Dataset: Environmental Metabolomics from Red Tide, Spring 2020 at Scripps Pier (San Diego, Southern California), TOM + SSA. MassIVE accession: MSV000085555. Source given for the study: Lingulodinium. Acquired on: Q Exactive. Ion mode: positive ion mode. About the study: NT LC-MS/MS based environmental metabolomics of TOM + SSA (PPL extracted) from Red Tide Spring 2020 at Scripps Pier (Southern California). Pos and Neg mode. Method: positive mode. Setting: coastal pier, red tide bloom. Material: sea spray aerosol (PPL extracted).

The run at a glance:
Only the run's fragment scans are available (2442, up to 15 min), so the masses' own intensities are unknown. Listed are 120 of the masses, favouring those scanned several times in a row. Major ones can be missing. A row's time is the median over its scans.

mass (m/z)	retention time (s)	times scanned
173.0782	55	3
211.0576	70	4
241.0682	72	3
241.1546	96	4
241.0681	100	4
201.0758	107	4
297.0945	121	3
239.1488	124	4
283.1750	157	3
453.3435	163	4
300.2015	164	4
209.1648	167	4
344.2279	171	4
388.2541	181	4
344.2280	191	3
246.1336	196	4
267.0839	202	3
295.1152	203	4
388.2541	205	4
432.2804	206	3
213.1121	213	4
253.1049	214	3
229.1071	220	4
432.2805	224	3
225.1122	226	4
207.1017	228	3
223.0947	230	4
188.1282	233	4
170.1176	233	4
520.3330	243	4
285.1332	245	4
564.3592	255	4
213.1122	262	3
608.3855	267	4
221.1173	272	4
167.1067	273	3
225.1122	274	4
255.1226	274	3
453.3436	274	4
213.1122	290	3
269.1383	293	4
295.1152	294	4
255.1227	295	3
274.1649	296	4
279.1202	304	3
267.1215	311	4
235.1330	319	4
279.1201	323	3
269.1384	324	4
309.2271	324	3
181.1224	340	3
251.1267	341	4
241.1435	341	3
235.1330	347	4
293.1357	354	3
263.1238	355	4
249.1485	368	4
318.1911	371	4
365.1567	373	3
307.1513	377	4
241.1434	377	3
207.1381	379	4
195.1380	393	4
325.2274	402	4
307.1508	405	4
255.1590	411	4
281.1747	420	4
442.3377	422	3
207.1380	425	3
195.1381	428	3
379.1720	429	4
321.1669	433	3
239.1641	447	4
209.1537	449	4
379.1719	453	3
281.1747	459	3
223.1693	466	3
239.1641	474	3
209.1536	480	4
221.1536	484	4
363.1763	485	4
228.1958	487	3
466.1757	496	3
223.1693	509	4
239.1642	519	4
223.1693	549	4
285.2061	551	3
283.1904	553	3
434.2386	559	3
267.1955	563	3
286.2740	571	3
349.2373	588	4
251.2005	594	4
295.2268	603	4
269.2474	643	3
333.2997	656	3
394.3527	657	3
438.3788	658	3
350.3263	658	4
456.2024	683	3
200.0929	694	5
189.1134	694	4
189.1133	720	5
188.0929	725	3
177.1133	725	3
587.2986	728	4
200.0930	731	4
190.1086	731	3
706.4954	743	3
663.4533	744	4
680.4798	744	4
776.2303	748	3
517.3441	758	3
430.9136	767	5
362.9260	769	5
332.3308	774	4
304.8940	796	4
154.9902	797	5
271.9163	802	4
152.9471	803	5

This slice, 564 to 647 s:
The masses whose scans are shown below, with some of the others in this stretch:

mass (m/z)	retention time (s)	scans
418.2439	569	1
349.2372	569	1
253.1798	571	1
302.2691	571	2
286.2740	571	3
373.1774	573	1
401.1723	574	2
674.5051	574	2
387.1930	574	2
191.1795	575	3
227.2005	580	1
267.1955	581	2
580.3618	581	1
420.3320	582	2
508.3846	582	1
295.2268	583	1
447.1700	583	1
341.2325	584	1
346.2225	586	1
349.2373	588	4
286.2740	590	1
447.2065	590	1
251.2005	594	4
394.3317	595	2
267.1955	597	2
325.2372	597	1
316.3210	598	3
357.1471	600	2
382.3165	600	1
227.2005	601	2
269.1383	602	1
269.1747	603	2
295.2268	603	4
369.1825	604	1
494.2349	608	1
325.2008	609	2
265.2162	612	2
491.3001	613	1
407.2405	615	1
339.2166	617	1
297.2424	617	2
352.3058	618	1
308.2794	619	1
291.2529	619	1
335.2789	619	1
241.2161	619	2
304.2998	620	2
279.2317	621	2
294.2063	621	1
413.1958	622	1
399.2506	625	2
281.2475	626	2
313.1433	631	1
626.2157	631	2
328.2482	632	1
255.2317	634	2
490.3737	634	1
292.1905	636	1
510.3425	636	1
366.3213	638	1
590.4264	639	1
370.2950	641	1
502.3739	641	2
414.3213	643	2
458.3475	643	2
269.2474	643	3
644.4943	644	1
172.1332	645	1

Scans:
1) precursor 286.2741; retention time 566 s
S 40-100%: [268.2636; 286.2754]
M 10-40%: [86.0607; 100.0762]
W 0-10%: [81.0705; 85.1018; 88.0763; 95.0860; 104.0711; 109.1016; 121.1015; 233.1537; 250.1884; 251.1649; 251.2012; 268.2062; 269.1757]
The ion is C17H36NO2+. Confidence 1.00.
Assigned peaks: 286.2754 C17H36NO2+ precursor; 268.2636 C17H34NO+ loss of H2O; 104.0711 C4H10NO2+; 100.0762 C5H10NO+; 86.0607 C4H8NO+

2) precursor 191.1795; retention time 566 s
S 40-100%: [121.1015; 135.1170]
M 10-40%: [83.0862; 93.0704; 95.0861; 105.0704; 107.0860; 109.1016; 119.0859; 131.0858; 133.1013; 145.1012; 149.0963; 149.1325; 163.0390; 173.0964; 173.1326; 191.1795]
The ion is C14H23+. Confidence 1.00.
Assigned peaks: 191.1795 C14H23+ precursor; 149.1325 C11H17+ loss of C3H6; 135.1170 C10H15+ loss of C4H8; 133.1013 C10H13+ loss of C4H10; 119.0859 C9H11+ loss of C5H12; 109.1016 C8H13+ loss of C6H10; 107.0860 C8H11+ loss of C6H12; 105.0704 C8H9+ loss of C6H14; 95.0861 C7H11+ loss of C7H12; 93.0704 C7H9+ loss of C7H14; 83.0862 C6H11+

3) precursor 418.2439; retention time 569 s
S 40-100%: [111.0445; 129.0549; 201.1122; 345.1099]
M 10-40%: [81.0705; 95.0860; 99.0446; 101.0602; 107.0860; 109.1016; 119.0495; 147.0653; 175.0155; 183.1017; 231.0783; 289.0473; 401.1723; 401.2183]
Best ion formula, uncertain: C20H36NO8+. This spectrum alone may not be enough to confirm it. Confidence 0.70.
Assigned peaks: 401.2183 C20H33O8+ loss of NH3; 201.1122 C10H17O4+; 183.1017 C10H15O3+; 147.0653 C6H11O4+; 129.0549 C6H9O3+; 119.0495 C8H7O+; 111.0445 C6H7O2+; 109.1016 C8H13+; 107.0860 C8H11+; 101.0602 C5H9O2+; 99.0446 C5H7O2+; 95.0860 C7H11+; 81.0705 C6H9+

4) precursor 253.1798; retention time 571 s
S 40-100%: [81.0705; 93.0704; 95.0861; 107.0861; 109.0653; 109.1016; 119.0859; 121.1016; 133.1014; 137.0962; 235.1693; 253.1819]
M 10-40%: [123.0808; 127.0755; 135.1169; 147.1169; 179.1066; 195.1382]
The ion is C15H25O3+. Confidence 1.00.
Assigned peaks: 253.1819 C15H25O3+ precursor; 235.1693 C15H23O2+ loss of H2O; 195.1382 C12H19O2+ loss of C3H6O; 179.1066 C11H15O2+ loss of C4H10O; 147.1169 C11H15+; 137.0962 C9H13O+; 135.1169 C10H15+; 133.1014 C10H13+; 127.0755 C7H11O2+; 119.0859 C9H11+; 109.1016 C8H13+; 109.0653 C7H9O+; 107.0861 C8H11+; 95.0861 C7H11+; 93.0704 C7H9+; 81.0705 C6H9+

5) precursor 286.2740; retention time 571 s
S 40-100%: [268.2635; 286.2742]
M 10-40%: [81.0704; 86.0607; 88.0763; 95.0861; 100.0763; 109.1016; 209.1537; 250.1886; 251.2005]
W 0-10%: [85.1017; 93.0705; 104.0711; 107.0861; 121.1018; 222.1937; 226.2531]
The ion is C17H36NO2+. Confidence 1.00.
Assigned peaks: 286.2742 C17H36NO2+ precursor; 268.2635 C17H34NO+ loss of H2O; 226.2531 C15H32N+ loss of C2H4O2; 109.1016 C8H13+; 107.0861 C8H11+; 104.0711 C4H10NO2+; 100.0763 C5H10NO+; 95.0861 C7H11+; 93.0705 C7H9+; 88.0763 C4H10NO+; 86.0607 C4H8NO+; 85.1017 C6H13+; 81.0704 C6H9+

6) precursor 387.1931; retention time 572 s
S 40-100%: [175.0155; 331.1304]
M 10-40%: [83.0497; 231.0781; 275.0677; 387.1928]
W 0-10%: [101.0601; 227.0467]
The ion is C21H32KO4+. This ion alone may not settle the call. Confidence 0.96.
Assigned peaks: 387.1928 C21H32KO4+ precursor; 331.1304 C17H24KO4+ loss of C4H8; 275.0677 C13H16KO4+; 231.0781 C12H16KO2+; 227.0467 C12H12KO2+; 175.0155 C8H8KO2+; 101.0601 C5H9O2+; 83.0497 C5H7O+

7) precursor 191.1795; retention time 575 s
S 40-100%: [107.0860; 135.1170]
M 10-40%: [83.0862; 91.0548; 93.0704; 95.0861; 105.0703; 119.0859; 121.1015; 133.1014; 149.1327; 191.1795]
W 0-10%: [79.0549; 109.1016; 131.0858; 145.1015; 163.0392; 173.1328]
The ion is C14H23+. May be an in-source fragment. Confidence 1.00.
Assigned peaks: 191.1795 C14H23+ precursor; 149.1327 C11H17+ loss of C3H6; 135.1170 C10H15+ loss of C4H8; 133.1014 C10H13+ loss of C4H10; 119.0859 C9H11+ loss of C5H12; 109.1016 C8H13+ loss of C6H10; 107.0860 C8H11+ loss of C6H12; 105.0703 C8H9+ loss of C6H14; 95.0861 C7H11+ loss of C7H12; 93.0704 C7H9+ loss of C7H14; 91.0548 C7H7+; 83.0862 C6H11+; 79.0549 C6H7+

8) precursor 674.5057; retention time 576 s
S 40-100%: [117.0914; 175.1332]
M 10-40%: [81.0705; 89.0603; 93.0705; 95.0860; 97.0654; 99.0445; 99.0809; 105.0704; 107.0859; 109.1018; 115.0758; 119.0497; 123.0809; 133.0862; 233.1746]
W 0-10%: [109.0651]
Tentatively PPG (11), CC(O)COC(C)COC(C)COC(C)COC(C)COC(C)COC(C)COC(C)COC(C)COC(C)COC(C)CO (C33H68O12, [M+NH4]+). Confidence 0.66. Likely class: Organooxygen compounds.
Ranked candidates for C33H68O12 [M+NH4]+: PPG (11), CC(O)COC(C)COC(C)COC(C)COC(C)COC(C)COC(C)COC(C)COC(C)COC(C)COC(C)CO 0.66; something else 0.34
Assigned peaks: 233.1746 C12H25O4+; 175.1332 C9H19O3+; 133.0862 C6H13O3+; 119.0497 C8H7O+; 117.0914 C6H13O2+; 115.0758 C6H11O2+; 109.1018 C8H13+; 109.0651 C7H9O+; 107.0859 C8H11+; 105.0704 C8H9+; 99.0809 C6H11O+; 99.0445 C5H7O2+; 97.0654 C6H9O+; 95.0860 C7H11+; 93.0705 C7H9+; 89.0603 C4H9O2+; 81.0705 C6H9+

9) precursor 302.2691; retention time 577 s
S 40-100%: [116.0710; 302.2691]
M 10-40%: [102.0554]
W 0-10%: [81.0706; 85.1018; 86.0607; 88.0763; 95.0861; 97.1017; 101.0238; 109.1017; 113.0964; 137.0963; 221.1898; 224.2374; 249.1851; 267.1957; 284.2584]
Tentatively CCCCCCCCCCCCCNC(C(=O)O)C(C)O or a related isomer (C17H35NO3, [M+H]+). Confidence 0.69.
Assigned peaks: 302.2691 C17H36NO3+ precursor; 284.2584 C17H34NO2+ loss of H2O; 224.2374 C15H30N+ loss of C2H6O3; 221.1898 C15H25O+; 116.0710 C5H10NO2+; 109.1017 C8H13+; 102.0554 C4H8NO2+; 95.0861 C7H11+; 88.0763 C4H10NO+; 86.0607 C4H8NO+; 81.0706 C6H9+

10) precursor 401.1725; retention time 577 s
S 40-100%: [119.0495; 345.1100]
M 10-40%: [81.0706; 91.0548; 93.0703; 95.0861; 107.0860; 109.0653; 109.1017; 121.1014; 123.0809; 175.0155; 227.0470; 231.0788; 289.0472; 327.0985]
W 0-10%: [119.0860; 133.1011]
Precursor loses C4H8 to 345.1100. Small ions: 133.1011 C10H13+, 119.0860 C9H11+, 109.1017 C8H13+, 109.0653 C7H9O+, 107.0860 C8H11+, 95.0861 C7H11+, 93.0703 C7H9+, 91.0548 C7H7+, 81.0706 C6H9+. Candidate ion formulas, none certain: C19H30O7P+ 0.43; C24H26NaO4+ 0.10. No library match.

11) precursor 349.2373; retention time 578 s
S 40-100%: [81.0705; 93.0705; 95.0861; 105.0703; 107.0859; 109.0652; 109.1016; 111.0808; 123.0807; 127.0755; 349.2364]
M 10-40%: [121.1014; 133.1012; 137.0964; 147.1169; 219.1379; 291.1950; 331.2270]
The ion is C21H33O4+. Confidence 1.00.
Assigned peaks: 349.2364 C21H33O4+ precursor; 331.2270 C21H31O3+ loss of H2O; 219.1379 C14H19O2+; 147.1169 C11H15+; 137.0964 C9H13O+; 133.1012 C10H13+; 127.0755 C7H11O2+; 111.0808 C7H11O+; 109.1016 C8H13+; 109.0652 C7H9O+; 107.0859 C8H11+; 105.0703 C8H9+; 95.0861 C7H11+; 93.0705 C7H9+; 81.0705 C6H9+

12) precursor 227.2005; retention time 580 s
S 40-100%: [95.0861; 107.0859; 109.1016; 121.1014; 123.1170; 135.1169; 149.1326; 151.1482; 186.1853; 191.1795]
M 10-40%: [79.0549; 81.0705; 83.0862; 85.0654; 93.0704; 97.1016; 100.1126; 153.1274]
Likely formula C14H26O2 ([M+H]+, ion C14H27O2+). Confidence 0.97.
Assigned peaks: 191.1795 C14H23+ loss of 2 H2O; 153.1274 C10H17O+ loss of C4H10O; 151.1482 C11H19+ loss of C3H8O2; 149.1326 C11H17+; 123.1170 C9H15+; 109.1016 C8H13+; 107.0859 C8H11+; 97.1016 C7H13+; 95.0861 C7H11+; 93.0704 C7H9+; 85.0654 C5H9O+; 83.0862 C6H11+; 81.0705 C6H9+; 79.0549 C6H7+

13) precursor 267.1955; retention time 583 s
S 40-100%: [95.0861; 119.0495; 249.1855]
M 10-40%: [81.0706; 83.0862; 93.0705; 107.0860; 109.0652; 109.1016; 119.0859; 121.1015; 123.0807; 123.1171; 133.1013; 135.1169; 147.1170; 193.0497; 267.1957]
The ion is C16H27O3+. Confidence 1.00.
Assigned peaks: 267.1957 C16H27O3+ precursor; 249.1855 C16H25O2+ loss of H2O; 147.1170 C11H15+; 135.1169 C10H15+; 133.1013 C10H13+; 123.1171 C9H15+; 119.0859 C9H11+; 119.0495 C8H7O+; 109.1016 C8H13+; 109.0652 C7H9O+; 107.0860 C8H11+; 95.0861 C7H11+; 93.0705 C7H9+; 83.0862 C6H11+; 81.0706 C6H9+

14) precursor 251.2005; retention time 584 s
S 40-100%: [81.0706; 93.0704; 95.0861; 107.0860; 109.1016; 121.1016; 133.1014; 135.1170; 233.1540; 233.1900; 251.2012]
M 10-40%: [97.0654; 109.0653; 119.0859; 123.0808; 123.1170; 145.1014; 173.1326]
The ion is C16H27O2+. Confidence 1.00.
Assigned peaks: 251.2012 C16H27O2+ precursor; 233.1900 C16H25O+ loss of H2O; 173.1326 C13H17+; 135.1170 C10H15+; 133.1014 C10H13+; 123.1170 C9H15+; 119.0859 C9H11+; 109.1016 C8H13+; 109.0653 C7H9O+; 107.0860 C8H11+; 97.0654 C6H9O+; 95.0861 C7H11+; 93.0704 C7H9+; 81.0706 C6H9+

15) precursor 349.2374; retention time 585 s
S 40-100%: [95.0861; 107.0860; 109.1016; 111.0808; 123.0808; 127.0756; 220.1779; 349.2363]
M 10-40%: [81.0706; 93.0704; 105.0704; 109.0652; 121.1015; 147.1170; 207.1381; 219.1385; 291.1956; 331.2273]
The ion is C21H33O4+. Confidence 1.00.
Assigned peaks: 349.2363 C21H33O4+ precursor; 331.2273 C21H31O3+ loss of H2O; 291.1956 C18H27O3+ loss of C3H6O; 219.1385 C14H19O2+; 207.1381 C13H19O2+; 147.1170 C11H15+; 127.0756 C7H11O2+; 111.0808 C7H11O+; 109.1016 C8H13+; 109.0652 C7H9O+; 107.0860 C8H11+; 105.0704 C8H9+; 95.0861 C7H11+; 93.0704 C7H9+; 81.0706 C6H9+

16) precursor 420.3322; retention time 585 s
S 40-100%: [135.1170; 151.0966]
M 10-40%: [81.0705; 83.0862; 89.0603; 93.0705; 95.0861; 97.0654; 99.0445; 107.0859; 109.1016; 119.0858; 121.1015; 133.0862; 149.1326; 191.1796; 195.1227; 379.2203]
Likely formula C22H42O6 ([M+NH4]+, ion C22H46NO6+). Confidence 0.87.
Assigned peaks: 195.1227 C8H19O5+; 191.1796 C14H23+; 151.0966 C6H15O4+; 149.1326 C11H17+; 135.1170 C10H15+; 119.0858 C9H11+; 109.1016 C8H13+; 107.0859 C8H11+; 99.0445 C5H7O2+; 97.0654 C6H9O+; 95.0861 C7H11+; 93.0705 C7H9+; 83.0862 C6H11+; 81.0705 C6H9+

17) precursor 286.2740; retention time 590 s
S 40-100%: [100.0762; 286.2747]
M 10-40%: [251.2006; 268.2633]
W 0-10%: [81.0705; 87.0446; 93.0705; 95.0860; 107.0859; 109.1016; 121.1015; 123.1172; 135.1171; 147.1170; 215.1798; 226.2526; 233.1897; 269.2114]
Likely formula C17H35NO2 ([M+H]+, ion C17H36NO2+). Confidence 0.79.
Assigned peaks: 286.2747 C17H36NO2+ precursor; 268.2633 C17H34NO+ loss of H2O; 226.2526 C15H32N+ loss of C2H4O2; 147.1170 C11H15+; 135.1171 C10H15+; 123.1172 C9H15+; 109.1016 C8H13+; 107.0859 C8H11+; 100.0762 C5H10NO+; 95.0860 C7H11+; 93.0705 C7H9+; 87.0446 C4H7O2+; 81.0705 C6H9+

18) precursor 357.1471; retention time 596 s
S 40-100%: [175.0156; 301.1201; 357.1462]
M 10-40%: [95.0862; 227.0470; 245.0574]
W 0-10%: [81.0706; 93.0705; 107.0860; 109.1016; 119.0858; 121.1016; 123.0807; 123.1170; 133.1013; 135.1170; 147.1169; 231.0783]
Small ions: 147.1169 C11H15+, 109.1016 C8H13+, 107.0860 C8H11+, 95.0862 C7H11+, 93.0705 C7H9+, 81.0706 C6H9+. No formula scored well. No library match.

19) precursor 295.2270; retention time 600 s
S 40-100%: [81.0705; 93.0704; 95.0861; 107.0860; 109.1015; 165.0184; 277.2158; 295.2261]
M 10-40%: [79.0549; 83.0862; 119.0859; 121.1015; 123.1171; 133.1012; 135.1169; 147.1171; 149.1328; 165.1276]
The ion is C18H31O3+. Confidence 1.00.
Assigned peaks: 295.2261 C18H31O3+ precursor; 165.1276 C11H17O+; 149.1328 C11H17+; 147.1171 C11H15+; 135.1169 C10H15+; 133.1012 C10H13+; 123.1171 C9H15+; 119.0859 C9H11+; 109.1015 C8H13+; 107.0860 C8H11+; 95.0861 C7H11+; 93.0704 C7H9+; 83.0862 C6H11+; 81.0705 C6H9+; 79.0549 C6H7+

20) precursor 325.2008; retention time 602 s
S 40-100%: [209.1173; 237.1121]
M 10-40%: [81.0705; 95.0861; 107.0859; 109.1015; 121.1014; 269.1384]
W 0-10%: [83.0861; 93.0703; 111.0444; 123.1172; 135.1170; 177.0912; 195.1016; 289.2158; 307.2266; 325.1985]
Likely formula C18H28O5 ([M+H]+, ion C18H29O5+). Confidence 0.84.
Assigned peaks: 325.1985 C18H29O5+ precursor; 269.1384 C14H21O5+ loss of C4H8; 237.1121 C13H17O4+ loss of C5H12O; 209.1173 C12H17O3+; 195.1016 C11H15O3+; 177.0912 C11H13O2+; 135.1170 C10H15+; 123.1172 C9H15+; 111.0444 C6H7O2+; 109.1015 C8H13+; 107.0859 C8H11+; 95.0861 C7H11+; 93.0703 C7H9+; 83.0861 C6H11+; 81.0705 C6H9+

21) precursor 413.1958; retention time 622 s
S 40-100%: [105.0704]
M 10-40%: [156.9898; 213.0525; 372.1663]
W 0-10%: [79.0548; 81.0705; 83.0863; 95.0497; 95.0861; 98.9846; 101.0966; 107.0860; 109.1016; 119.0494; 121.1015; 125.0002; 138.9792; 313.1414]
Best ion formula, uncertain: C24H29O6+. Confidence 0.60.
Assigned peaks: 119.0494 C8H7O+; 109.1016 C8H13+; 105.0704 C8H9+; 101.0966 C6H13O+; 95.0861 C7H11+; 83.0863 C6H11+; 81.0705 C6H9+

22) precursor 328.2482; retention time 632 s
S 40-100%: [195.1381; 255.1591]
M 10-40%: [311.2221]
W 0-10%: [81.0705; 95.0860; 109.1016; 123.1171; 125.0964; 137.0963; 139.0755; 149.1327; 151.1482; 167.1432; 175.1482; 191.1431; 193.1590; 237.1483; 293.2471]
The ion is C18H34NO4+. Confidence 0.99.
Assigned peaks: 311.2221 C18H31O4+ loss of NH3; 255.1591 C14H23O4+ loss of C4H11N; 195.1381 C12H19O2+; 151.1482 C11H19+; 149.1327 C11H17+; 139.0755 C8H11O2+; 109.1016 C8H13+; 95.0860 C7H11+

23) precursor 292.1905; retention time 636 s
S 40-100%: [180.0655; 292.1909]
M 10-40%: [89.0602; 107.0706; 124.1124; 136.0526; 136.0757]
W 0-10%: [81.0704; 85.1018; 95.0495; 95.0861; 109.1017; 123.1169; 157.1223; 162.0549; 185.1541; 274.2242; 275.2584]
Likely formula C17H25NO3 ([M+H]+, ion C17H26NO3+). Confidence 0.92.
Ranked candidates for C17H25NO3 [M+H]+: octyl 3,4-dihydro-2H-1,4-benzoxazine-8-carboxylate, CCCCCCCCOC(=O)c1cccc2c1OCCN2 0.20; octyl 4-acetamidobenzoate, CCCCCCCCOC(=O)c1ccc(NC(C)=O)cc1 (in silico) 0.11; octan-2-yl 4-acetamidobenzoate, CCCCCCC(C)OC(=O)c1ccc(NC(C)=O)cc1 0.05; something else 0.64
Assigned peaks: 292.1909 C17H26NO3+ precursor; 185.1541 C11H21O2+; 180.0655 C9H10NO3+; 162.0549 C9H8NO2+; 157.1223 C9H17O2+; 136.0757 C8H10NO+; 136.0526 C8H8O2+•; 124.1124 C8H14N+; 123.1169 C9H15+; 109.1017 C8H13+; 107.0706 C4H11O3+; 95.0861 C7H11+; 95.0495 C6H7O+; 85.1018 C6H13+; 81.0704 C6H9+

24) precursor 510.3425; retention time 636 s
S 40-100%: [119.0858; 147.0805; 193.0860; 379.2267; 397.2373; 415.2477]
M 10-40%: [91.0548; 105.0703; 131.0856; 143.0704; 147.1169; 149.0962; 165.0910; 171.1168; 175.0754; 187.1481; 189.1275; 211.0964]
The ion is C28H48NO7+. Confidence 0.93.
Assigned peaks: 415.2477 C25H35O5+; 397.2373 C25H33O4+; 379.2267 C25H31O3+; 211.0964 C11H15O4+; 193.0860 C11H13O3+; 189.1275 C13H17O+; 187.1481 C14H19+; 175.0754 C11H11O2+; 171.1168 C13H15+; 165.0910 C10H13O2+; 149.0962 C10H13O+; 147.1169 C11H15+; 147.0805 C10H11O+; 143.0704 C7H11O3+; 131.0856 C10H11+; 119.0858 C9H11+; 105.0703 C8H9+; 91.0548 C7H7+

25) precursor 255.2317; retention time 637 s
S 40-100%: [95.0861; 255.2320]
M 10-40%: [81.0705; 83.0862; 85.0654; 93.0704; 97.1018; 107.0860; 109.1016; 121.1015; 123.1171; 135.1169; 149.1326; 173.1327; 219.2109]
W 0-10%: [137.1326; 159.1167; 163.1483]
The ion is C16H31O2+. Confidence 1.00.
Assigned peaks: 255.2320 C16H31O2+ precursor; 219.2109 C16H27+ loss of 2 H2O; 137.1326 C10H17+; 135.1169 C10H15+; 123.1171 C9H15+; 109.1016 C8H13+; 107.0860 C8H11+; 97.1018 C7H13+; 95.0861 C7H11+; 93.0704 C7H9+; 85.0654 C5H9O+; 83.0862 C6H11+; 81.0705 C6H9+

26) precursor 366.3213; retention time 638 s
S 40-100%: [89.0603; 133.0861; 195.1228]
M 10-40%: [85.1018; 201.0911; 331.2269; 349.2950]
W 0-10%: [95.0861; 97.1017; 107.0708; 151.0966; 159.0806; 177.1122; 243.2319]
Likely formula C19H40O5 ([M+NH4]+, ion C19H44NO5+). Confidence 0.97. Likely class: Organooxygen compounds.
Ranked candidates for C19H40O5 [M+NH4]+: 2-[2-[2-(2-undecoxyethoxy)ethoxy]ethoxy]ethanol, CCCCCCCCCCCOCCOCCOCCOCCO 0.49; something else 0.51
Assigned peaks: 349.2950 C19H41O5+ loss of NH3; 195.1228 C8H19O5+; 151.0966 C6H15O4+; 107.0708 C4H11O3+; 85.1018 C6H13+

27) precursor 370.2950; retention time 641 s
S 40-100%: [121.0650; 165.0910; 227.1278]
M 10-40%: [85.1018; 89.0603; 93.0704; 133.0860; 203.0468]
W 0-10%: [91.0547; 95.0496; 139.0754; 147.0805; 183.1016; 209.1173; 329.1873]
Likely formula C21H36O4 ([M+NH4]+, ion C21H40NO4+). Confidence 0.99. Likely class: Phenol ethers.
Ranked candidates for C21H36O4 [M+NH4]+: CCCCCCC(C)(C)c1ccc(OCCOCCOCCO)cc1 0.29; something else 0.71
Assigned peaks: 227.1278 C12H19O4+; 165.0910 C10H13O2+; 147.0805 C10H11O+; 139.0754 C8H11O2+; 121.0650 C8H9O+; 95.0496 C6H7O+; 93.0704 C7H9+; 85.1018 C6H13+

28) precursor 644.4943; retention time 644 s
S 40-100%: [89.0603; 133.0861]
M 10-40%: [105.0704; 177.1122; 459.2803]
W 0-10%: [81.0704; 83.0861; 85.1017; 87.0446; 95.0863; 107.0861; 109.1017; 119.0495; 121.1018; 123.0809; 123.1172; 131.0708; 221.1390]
Likely formula C32H66O11 ([M+NH4]+, ion C32H70NO11+). Confidence 0.87. Likely class: Organooxygen compounds.
Ranked candidates for C32H66O11 [M+NH4]+: CCCCCCCCCCCCOCCOCCOCCOCCOCCOCCOCCOCCOCCOCCO 0.37; CC(C)CC(C)CC(CC(C)C)OCCOCCOCCOCCOCCOCCOCCOCCOCCOCCO 0.06; CCCCCCCCCCC(C)OCCOCCOCCOCCOCCOCCOCCOCCOCCOCCO (in silico) 0.04; something else 0.53
Assigned peaks: 459.2803 C20H43O11+; 177.1122 C8H17O4+; 133.0861 C6H13O3+; 105.0704 C8H9+; 95.0863 C7H11+; 89.0603 C4H9O2+; 87.0446 C4H7O2+

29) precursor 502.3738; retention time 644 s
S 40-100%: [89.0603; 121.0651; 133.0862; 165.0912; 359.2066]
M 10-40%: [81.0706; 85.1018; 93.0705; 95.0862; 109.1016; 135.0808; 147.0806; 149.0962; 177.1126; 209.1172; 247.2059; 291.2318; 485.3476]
The ion is C27H52NO7+. Confidence 1.00. Likely class: Benzene and substituted derivatives.
Assigned peaks: 485.3476 C27H49O7+ loss of NH3; 359.2066 C18H31O7+; 247.2059 C17H27O+; 209.1172 C12H17O3+; 165.0912 C10H13O2+; 149.0962 C10H13O+; 147.0806 C10H11O+; 121.0651 C8H9O+; 109.1016 C8H13+; 95.0862 C7H11+; 93.0705 C7H9+; 85.1018 C6H13+; 81.0706 C6H9+

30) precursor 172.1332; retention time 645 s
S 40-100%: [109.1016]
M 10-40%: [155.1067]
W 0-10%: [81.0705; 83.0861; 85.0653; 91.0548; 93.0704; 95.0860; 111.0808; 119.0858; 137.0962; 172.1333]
Likely formula C9H14O2 ([M+NH4]+, ion C9H18NO2+). Confidence 0.83.
Assigned peaks: 172.1333 C9H18NO2+ precursor; 155.1067 C9H15O2+ loss of NH3; 137.0962 C9H13O+ loss of H2O + NH3; 119.0858 C9H11+ loss of 2 H2O + NH3; 109.1016 C8H13+ loss of CH5NO2; 95.0860 C7H11+ loss of C2H7NO2; 83.0861 C6H11+ loss of C3H7NO2; 81.0705 C6H9+ loss of C3H9NO2

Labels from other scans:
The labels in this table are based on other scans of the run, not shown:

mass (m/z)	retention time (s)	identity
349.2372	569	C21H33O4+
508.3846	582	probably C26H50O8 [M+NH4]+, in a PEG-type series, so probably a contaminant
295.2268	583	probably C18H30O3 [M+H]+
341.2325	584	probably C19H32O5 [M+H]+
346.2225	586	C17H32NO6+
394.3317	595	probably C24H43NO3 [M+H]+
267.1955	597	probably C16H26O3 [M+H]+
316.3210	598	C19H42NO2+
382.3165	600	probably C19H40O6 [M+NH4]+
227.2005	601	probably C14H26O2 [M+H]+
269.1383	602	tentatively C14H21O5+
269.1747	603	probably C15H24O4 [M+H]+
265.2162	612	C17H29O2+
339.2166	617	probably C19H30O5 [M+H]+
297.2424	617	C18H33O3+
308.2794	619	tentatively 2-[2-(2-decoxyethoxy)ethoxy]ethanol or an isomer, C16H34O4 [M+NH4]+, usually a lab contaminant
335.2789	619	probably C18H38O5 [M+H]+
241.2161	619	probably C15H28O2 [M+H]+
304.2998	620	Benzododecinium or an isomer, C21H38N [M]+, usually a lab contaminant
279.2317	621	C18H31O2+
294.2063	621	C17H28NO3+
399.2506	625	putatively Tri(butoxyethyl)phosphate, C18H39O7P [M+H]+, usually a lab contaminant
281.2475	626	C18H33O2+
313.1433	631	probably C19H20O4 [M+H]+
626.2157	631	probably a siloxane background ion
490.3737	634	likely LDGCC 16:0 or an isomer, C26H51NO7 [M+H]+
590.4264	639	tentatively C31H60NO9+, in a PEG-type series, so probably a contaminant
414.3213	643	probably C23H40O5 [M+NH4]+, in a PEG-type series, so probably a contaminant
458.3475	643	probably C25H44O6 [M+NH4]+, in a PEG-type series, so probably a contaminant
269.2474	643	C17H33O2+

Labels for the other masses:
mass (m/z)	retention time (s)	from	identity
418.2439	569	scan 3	tentatively C20H36NO8+
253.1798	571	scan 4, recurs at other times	C15H25O3+ (perhaps background, or a peak's tail)
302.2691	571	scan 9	tentatively CCCCCCCCCCCCCNC(C(=O)O)C(C)O or an isomer, C17H35NO3 [M+H]+
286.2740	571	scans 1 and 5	C17H36NO2+
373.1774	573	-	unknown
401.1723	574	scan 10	unknown
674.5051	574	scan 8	tentatively PPG (11), C33H68O12 [M+NH4]+, usually a lab contaminant
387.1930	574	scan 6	probably C21H32KO4+
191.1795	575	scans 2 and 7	C14H23+
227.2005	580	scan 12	probably C14H26O2 [M+H]+
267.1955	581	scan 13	C16H27O3+
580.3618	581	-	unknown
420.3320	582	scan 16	probably C22H42O6 [M+NH4]+, in a PEG-type series, so probably a contaminant
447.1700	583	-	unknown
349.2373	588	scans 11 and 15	C21H33O4+
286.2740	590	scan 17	probably C17H35NO2 [M+H]+
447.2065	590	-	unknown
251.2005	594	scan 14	C16H27O2+
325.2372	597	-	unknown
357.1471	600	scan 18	unknown
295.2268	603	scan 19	C18H31O3+
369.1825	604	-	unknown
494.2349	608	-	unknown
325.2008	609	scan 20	probably C18H28O5 [M+H]+
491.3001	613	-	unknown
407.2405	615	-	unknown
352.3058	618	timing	probably [M+NH4]+ of the molecule that gives 335.2789 (C18H38O5)
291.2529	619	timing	probably [M+H]+ of the molecule that gives 308.2794 (tentatively 2-[2-(2-decoxyethoxy)ethoxy]ethanol or an isomer), usually a lab contaminant
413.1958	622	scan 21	tentatively C24H29O6+
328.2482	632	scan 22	C18H34NO4+
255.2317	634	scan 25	C16H31O2+
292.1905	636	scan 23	probably C17H25NO3 [M+H]+
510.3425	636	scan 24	C28H48NO7+
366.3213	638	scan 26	probably C19H40O5 [M+NH4]+
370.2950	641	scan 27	probably C21H36O4 [M+NH4]+, in a PEG-type series, so probably a contaminant
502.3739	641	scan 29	C27H52NO7+, in a PEG-type series, so probably a contaminant
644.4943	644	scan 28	probably C32H66O11 [M+NH4]+, in a PEG-type series, so probably a contaminant
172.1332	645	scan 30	probably C9H14O2 [M+NH4]+

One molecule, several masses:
- At 619 s, 2 masses probably come from one molecule, tentatively 2-[2-(2-decoxyethoxy)ethoxy]ethanol or an isomer (C16H34O4), usually a lab contaminant: 308.2794 [M+NH4]+ and 291.2529 [M+H]+.
- At 619 s, 2 masses probably come from one molecule, C18H38O5: 335.2789 [M+H]+ and 352.3058 [M+NH4]+.